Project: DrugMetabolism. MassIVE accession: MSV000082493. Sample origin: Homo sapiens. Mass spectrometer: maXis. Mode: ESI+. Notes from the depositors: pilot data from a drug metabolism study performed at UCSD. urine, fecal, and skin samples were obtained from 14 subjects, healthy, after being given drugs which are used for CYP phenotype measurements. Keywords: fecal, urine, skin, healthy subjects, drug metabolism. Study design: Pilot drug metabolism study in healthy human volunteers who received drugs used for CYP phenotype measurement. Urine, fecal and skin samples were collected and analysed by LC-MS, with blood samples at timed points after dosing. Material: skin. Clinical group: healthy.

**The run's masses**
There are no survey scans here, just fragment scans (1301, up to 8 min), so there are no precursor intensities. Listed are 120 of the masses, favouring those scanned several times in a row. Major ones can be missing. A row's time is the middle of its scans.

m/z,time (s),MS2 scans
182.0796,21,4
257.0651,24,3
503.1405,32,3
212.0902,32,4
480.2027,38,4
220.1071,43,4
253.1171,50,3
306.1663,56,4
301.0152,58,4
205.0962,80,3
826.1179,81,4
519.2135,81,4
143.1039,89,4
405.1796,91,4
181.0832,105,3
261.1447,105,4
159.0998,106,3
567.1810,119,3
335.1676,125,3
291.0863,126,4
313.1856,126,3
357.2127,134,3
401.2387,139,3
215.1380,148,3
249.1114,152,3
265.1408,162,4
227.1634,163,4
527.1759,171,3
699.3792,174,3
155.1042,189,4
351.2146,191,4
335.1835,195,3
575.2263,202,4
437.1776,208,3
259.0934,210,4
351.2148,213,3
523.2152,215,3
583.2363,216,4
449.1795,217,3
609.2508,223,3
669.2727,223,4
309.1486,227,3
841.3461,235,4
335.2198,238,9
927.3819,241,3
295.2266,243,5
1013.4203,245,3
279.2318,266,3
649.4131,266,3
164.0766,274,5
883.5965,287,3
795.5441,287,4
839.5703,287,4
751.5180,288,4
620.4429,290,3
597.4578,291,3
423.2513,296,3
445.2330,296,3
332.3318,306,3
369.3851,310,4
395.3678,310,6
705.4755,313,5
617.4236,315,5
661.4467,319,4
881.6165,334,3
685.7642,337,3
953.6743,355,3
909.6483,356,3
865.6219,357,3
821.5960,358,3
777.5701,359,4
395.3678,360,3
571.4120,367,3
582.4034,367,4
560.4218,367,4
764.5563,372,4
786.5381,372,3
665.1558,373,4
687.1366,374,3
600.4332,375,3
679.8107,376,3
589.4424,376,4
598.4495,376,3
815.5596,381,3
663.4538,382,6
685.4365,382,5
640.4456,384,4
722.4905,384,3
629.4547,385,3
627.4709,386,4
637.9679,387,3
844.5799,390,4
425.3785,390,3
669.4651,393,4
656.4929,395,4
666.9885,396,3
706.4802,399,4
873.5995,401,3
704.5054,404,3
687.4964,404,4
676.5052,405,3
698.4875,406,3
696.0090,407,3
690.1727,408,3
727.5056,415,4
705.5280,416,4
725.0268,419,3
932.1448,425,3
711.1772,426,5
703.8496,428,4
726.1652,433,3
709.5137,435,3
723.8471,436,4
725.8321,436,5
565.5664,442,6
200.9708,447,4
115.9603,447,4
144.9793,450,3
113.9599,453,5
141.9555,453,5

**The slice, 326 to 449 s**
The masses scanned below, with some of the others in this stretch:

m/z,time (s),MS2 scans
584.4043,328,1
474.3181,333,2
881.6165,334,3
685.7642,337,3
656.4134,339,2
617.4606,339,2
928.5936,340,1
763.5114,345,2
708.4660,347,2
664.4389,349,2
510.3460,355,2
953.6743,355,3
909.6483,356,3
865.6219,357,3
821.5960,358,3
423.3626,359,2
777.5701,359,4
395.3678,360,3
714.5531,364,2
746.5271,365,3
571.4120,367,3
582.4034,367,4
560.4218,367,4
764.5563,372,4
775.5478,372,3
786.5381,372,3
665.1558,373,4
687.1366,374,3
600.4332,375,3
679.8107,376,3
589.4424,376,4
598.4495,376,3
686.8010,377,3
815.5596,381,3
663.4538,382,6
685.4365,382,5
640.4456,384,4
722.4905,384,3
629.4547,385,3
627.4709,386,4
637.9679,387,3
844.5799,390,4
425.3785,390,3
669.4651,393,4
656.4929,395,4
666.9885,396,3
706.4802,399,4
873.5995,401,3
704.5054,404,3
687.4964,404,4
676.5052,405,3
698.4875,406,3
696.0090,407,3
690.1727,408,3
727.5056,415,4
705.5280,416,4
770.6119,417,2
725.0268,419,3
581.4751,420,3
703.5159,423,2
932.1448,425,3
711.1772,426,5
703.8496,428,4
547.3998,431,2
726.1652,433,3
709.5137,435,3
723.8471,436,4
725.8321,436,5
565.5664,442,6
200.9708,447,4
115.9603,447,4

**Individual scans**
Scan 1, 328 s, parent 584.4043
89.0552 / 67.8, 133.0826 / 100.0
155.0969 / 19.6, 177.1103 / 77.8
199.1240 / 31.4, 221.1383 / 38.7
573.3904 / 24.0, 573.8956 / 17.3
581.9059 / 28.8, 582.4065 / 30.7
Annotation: Ion formula probably C28H58NO11+. This spectrum alone may not be enough to confirm it.

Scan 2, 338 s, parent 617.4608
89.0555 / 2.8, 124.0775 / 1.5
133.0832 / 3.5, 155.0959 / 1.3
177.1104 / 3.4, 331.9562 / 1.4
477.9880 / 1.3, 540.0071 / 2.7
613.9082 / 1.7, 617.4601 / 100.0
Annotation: The ion is C32H66NaO9+. Another ion of the same compound would help confirm this.

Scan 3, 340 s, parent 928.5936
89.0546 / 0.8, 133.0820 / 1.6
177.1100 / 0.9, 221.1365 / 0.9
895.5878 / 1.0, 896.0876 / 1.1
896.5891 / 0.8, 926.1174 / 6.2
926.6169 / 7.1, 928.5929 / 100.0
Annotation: Ion formula probably C47H87NNaO15+. Another ion of the same compound would help confirm this.

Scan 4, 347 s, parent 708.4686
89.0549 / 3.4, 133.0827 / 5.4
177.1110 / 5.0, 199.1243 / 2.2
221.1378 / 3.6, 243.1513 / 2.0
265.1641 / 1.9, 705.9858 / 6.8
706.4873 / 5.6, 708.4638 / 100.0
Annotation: Ion formula probably C32H70NO15+.

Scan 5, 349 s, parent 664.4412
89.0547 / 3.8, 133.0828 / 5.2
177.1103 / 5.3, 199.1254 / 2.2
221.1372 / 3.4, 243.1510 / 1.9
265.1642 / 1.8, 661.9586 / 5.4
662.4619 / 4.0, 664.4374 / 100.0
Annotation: Ion formula probably C30H66NO14+. This spectrum alone may not be enough to confirm it.

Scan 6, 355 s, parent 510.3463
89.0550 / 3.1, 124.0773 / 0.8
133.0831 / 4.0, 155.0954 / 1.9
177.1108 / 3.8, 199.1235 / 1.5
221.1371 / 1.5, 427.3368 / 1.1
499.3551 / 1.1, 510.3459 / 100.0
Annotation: Ion formula probably C28H48NO7+. This spectrum alone may not be enough to confirm it.

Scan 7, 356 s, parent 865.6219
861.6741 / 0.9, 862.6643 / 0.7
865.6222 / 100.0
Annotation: Ion formula probably C44H90NaO14+. Another ion of the same compound would help confirm this.

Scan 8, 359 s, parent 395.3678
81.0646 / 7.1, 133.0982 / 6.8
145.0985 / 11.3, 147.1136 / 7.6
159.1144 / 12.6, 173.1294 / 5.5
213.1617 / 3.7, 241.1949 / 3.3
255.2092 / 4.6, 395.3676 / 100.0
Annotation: Ion formula probably C29H47+. A better scan would help confirm this.

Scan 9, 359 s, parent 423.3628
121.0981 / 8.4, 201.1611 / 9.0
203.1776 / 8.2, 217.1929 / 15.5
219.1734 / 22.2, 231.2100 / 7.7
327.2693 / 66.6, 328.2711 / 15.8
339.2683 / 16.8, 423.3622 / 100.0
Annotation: C30H47O+; most likely C30H46O as [M+H]+. No structure assigned. (p = 0.84).
Peak formulas, by exact mass: m/z 201.1611 C15H21+; m/z 203.1776 C15H23+; m/z 217.1929 C16H25+; m/z 219.1734 C15H23O+; m/z 231.2100 C17H27+; m/z 327.2693 C23H35O+ (C7H12 lost); m/z 339.2683 C24H35O+ (C6H12 lost); m/z 423.3622 precursor

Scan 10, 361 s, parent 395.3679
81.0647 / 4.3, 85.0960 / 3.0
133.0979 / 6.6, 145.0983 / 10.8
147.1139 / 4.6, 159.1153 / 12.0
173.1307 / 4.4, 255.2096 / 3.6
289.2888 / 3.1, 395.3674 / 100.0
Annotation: Ion formula probably C29H47+. A better scan would help confirm this.

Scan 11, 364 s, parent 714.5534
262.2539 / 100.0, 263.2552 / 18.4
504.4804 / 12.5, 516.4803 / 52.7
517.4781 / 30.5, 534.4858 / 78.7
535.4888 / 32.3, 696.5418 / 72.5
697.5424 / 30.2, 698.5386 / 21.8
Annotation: A weak lead: HexCer 34:2;O3, C40H75NO9, [M+H]+. (p = 0.58).
Peak formulas, by exact mass: m/z 262.2539 C18H32N+; m/z 504.4804 C33H62NO2+; m/z 516.4803 C34H62NO2+; m/z 534.4858 C34H64NO3+; m/z 696.5418 C40H74NO8+ (H2O lost)

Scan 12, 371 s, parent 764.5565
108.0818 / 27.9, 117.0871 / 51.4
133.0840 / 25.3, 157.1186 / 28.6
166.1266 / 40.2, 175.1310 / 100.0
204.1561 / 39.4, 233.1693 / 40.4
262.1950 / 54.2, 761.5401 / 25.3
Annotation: Ion formula probably C42H79NNaO9+. Another ion of the same compound would help confirm this.

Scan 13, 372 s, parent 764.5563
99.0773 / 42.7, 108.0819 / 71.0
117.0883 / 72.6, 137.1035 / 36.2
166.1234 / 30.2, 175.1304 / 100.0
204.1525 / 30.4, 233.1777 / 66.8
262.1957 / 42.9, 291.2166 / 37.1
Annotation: A weak lead: HexCer 36:2;O3, C42H79NO9, [M+Na]+. Another ion of the same compound would help confirm this. (p = 0.65).
Peak formulas, by exact mass: m/z 108.0819 C7H10N+; m/z 166.1234 C10H16NO+; m/z 175.1304 C9H19O3+; m/z 291.2166 C15H31O5+

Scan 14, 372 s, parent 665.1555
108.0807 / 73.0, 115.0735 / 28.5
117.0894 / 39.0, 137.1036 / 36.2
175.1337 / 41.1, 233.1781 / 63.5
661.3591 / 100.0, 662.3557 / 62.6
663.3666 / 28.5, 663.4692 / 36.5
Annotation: By mass alone: 108.0807 C7H10N+.

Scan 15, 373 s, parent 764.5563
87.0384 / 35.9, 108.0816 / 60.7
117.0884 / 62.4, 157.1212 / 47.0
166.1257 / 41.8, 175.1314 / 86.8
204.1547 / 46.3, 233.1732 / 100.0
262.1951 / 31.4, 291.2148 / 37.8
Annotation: A weak lead: HexCer 36:2;O3, C42H79NO9, [M+Na]+. Another ion of the same compound would help confirm this. (p = 0.61).
Peak formulas, by exact mass: m/z 108.0816 C7H10N+; m/z 157.1212 C9H17O2+; m/z 175.1314 C9H19O3+; m/z 233.1732 C12H25O4+; m/z 291.2148 C15H31O5+

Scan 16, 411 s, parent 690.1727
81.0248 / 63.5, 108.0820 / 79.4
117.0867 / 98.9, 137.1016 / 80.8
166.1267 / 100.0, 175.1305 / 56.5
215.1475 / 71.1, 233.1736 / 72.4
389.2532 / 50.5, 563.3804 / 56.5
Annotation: By mass alone: 108.0820 C7H10N+.

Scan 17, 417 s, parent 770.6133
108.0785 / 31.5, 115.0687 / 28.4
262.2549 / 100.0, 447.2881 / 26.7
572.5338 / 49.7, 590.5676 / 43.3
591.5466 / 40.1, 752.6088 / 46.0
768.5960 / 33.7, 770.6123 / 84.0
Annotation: Ion formula probably C44H84NO9+.

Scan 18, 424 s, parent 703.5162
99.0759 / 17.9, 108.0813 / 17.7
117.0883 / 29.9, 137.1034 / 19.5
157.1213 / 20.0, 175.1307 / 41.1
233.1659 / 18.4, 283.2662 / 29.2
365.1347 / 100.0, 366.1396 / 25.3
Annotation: By mass alone: 108.0813 C7H10N+.

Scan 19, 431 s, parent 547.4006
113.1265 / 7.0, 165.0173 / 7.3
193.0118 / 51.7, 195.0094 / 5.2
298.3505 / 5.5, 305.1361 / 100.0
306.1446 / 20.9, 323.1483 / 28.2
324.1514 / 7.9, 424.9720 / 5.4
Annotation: C33H55O6+; most likely C33H54O6 as [M+H]+. No structure assigned. (p = 0.92). Likely class: Benzene and substituted derivatives.
Peak formulas, by exact mass: m/z 165.0173 C8H5O4+; m/z 193.0118 C9H5O5+; m/z 305.1361 C17H21O5+; m/z 323.1483 C17H23O6+

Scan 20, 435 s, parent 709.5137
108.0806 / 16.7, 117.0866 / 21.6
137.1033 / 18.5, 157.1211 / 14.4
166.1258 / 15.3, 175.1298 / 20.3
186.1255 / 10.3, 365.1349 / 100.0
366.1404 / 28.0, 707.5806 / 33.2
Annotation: By mass alone: 108.0806 C7H10N+.

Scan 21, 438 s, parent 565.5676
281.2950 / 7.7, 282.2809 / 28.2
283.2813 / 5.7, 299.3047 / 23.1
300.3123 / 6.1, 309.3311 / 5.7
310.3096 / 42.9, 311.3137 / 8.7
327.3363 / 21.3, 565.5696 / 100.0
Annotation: [M+H]+ of C36H72N2O2; a weak lead is N-[2-(hexadecanoylamino)ethyl]octadecanamide, CCCCCCCCCCCCCCCCCC(=O)NCCNC(=O)CCCCCCCCCCCCCCC or something close to it. (p = 0.69).
Peak formulas, by exact mass: m/z 281.2950 C18H37N2+; m/z 282.2809 C18H36NO+; m/z 299.3047 C18H39N2O+; m/z 310.3096 C20H40NO+; m/z 327.3363 C20H43N2O+; m/z 565.5696 precursor

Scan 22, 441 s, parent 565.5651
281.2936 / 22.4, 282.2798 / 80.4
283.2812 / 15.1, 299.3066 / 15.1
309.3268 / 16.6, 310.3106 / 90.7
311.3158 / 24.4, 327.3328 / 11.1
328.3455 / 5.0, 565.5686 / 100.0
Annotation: [M+H]+ of C36H72N2O2; probably N-[2-(hexadecanoylamino)ethyl]octadecanamide, CCCCCCCCCCCCCCCCCC(=O)NCCNC(=O)CCCCCCCCCCCCCCC or a near isomer. (p = 0.72).
Peak formulas, by exact mass: m/z 281.2936 C18H37N2+; m/z 282.2798 C18H36NO+; m/z 299.3066 C18H39N2O+; m/z 309.3268 C20H41N2+; m/z 310.3106 C20H40NO+; m/z 327.3328 C20H43N2O+; m/z 565.5686 precursor

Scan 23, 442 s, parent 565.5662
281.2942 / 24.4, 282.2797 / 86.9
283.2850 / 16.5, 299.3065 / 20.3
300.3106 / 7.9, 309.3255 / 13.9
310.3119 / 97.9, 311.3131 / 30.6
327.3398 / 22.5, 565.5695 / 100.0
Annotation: [M+H]+ of C36H72N2O2; probably N-[2-(hexadecanoylamino)ethyl]octadecanamide, CCCCCCCCCCCCCCCCCC(=O)NCCNC(=O)CCCCCCCCCCCCCCC or a near isomer. (p = 0.72).
Peak formulas, by exact mass: m/z 281.2942 C18H37N2+; m/z 282.2797 C18H36NO+; m/z 299.3065 C18H39N2O+; m/z 309.3255 C20H41N2+; m/z 310.3119 C20H40NO+; m/z 565.5695 precursor

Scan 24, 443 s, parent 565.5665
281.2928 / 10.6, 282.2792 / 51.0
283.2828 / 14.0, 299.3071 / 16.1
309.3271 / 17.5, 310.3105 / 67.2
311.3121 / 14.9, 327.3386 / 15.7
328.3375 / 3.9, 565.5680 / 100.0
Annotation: [M+H]+ of C36H72N2O2; probably N-[2-(hexadecanoylamino)ethyl]octadecanamide, CCCCCCCCCCCCCCCCCC(=O)NCCNC(=O)CCCCCCCCCCCCCCC or a near isomer. (p = 0.72).
Peak formulas, by exact mass: m/z 281.2928 C18H37N2+; m/z 282.2792 C18H36NO+; m/z 299.3071 C18H39N2O+; m/z 309.3271 C20H41N2+; m/z 310.3105 C20H40NO+; m/z 327.3386 C20H43N2O+; m/z 565.5680 precursor

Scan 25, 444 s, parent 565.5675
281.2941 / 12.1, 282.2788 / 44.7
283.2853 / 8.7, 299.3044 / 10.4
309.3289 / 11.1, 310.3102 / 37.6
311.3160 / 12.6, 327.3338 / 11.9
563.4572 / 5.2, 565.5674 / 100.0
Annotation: [M+H]+ of C36H72N2O2; a weak lead is N-[2-(hexadecanoylamino)ethyl]octadecanamide, CCCCCCCCCCCCCCCCCC(=O)NCCNC(=O)CCCCCCCCCCCCCCC or something close to it. A better scan would help confirm this. (p = 0.69).
Peak formulas, by exact mass: m/z 281.2941 C18H37N2+; m/z 282.2788 C18H36NO+; m/z 299.3044 C18H39N2O+; m/z 310.3102 C20H40NO+; m/z 327.3338 C20H43N2O+; m/z 565.5674 precursor

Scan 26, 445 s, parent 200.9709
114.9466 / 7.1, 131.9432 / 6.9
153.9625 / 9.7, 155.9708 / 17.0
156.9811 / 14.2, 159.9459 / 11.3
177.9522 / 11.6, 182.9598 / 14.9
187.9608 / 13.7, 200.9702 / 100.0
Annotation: Ion formula probably C9H3ClNaO2+.

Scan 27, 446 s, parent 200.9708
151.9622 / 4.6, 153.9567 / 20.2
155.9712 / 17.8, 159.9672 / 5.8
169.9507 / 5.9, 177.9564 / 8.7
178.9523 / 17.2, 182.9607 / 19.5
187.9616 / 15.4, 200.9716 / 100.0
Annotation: Likely inorganic or metal-containing ion. A better scan would help confirm this. (p = 0.77)

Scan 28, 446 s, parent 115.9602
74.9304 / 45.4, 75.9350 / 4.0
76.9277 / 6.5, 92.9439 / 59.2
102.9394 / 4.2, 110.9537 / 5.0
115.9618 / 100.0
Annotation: Likely inorganic or metal-containing ion. (p = 0.80)

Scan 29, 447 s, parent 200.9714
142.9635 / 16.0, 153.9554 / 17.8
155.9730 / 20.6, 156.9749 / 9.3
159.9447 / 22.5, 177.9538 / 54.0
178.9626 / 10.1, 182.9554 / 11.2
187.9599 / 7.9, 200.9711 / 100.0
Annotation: Likely inorganic or metal-containing ion. A better scan would help confirm this. (p = 0.78)

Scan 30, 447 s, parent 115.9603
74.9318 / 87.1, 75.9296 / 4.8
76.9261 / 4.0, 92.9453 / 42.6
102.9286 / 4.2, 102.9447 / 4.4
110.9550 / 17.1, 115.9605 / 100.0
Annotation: Likely inorganic or metal-containing ion. (p = 0.80)

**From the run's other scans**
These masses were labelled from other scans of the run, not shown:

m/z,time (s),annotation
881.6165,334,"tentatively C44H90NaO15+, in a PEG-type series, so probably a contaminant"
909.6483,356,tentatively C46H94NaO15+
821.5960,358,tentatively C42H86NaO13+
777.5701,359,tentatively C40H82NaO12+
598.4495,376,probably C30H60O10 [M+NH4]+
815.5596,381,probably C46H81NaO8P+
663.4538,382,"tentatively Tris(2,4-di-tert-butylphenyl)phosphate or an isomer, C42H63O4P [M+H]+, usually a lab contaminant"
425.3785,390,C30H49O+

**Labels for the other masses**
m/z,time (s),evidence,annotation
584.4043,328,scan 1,tentatively C28H58NO11+
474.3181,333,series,"likely an ethoxylated polymer, in a series 44.026 Da apart in neutral mass"
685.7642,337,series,"likely an ethoxylated polymer, in a series 44.026 Da apart in neutral mass"
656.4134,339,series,"likely an ethoxylated polymer, in a series 44.026 Da apart in neutral mass"
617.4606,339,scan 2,probably C32H66NaO9+
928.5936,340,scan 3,"tentatively C47H87NNaO15+, in a PEG-type series, so probably a contaminant"
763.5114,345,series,"likely an ethoxylated polymer, in a series 44.026 Da apart in neutral mass"
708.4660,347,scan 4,"tentatively C32H70NO15+, in a PEG-type series, so probably a contaminant"
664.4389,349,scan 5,"tentatively C30H66NO14+, in a PEG-type series, so probably a contaminant"
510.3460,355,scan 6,"tentatively C28H48NO7+, in a PEG-type series, so probably a contaminant"
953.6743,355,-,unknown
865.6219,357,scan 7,tentatively C44H90NaO14+
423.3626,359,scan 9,probably C30H46O [M+H]+
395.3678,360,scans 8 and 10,tentatively C29H47+
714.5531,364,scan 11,"tentatively HexCer 34:2;O3, C40H75NO9 [M+H]+"
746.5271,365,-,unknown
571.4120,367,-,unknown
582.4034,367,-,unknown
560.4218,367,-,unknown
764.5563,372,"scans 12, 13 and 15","tentatively HexCer 36:2;O3, C42H79NO9 [M+Na]+"
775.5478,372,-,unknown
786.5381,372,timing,probably [M+2Na-H]+ of the molecule that gives 764.5563 (tentatively HexCer 36:2;O3)
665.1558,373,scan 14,unknown
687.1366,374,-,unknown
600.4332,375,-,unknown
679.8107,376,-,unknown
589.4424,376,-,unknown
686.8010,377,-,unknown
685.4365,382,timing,"probably [M+Na]+ of the molecule that gives 663.4538 (tentatively Tris(2,4-di-tert-butylphenyl)phosphate or an isomer), usually a lab contaminant"
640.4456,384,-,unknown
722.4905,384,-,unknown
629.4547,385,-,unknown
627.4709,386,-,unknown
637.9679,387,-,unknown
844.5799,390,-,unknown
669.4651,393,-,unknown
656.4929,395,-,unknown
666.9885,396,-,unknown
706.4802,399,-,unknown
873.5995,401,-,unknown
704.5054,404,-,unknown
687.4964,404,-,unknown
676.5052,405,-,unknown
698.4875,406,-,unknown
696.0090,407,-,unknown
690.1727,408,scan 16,unknown
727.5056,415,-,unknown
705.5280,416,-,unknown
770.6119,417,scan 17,tentatively C44H84NO9+
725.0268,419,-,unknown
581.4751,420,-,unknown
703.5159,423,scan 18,unknown
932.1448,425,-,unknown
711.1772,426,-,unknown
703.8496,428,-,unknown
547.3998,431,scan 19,probably C33H54O6 [M+H]+
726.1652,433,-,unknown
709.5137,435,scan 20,unknown
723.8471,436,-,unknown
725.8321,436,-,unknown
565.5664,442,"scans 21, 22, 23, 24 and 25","likely N-[2-(hexadecanoylamino)ethyl]octadecanamide or an isomer, C36H72N2O2 [M+H]+, usually a lab contaminant"
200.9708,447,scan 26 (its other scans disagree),tentatively C9H3ClNaO2+
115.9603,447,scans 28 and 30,probably an inorganic or metal-containing ion

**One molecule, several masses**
- At 372 s, 2 masses probably come from one molecule, tentatively HexCer 36:2;O3 (C42H79NO9): 764.5563 [M+Na]+ and 786.5381 [M+2Na-H]+.
- At 382 s, 2 masses probably come from one molecule, tentatively Tris(2,4-di-tert-butylphenyl)phosphate or an isomer (C42H63O4P), usually a lab contaminant: 663.4538 [M+H]+ and 685.4365 [M+Na]+.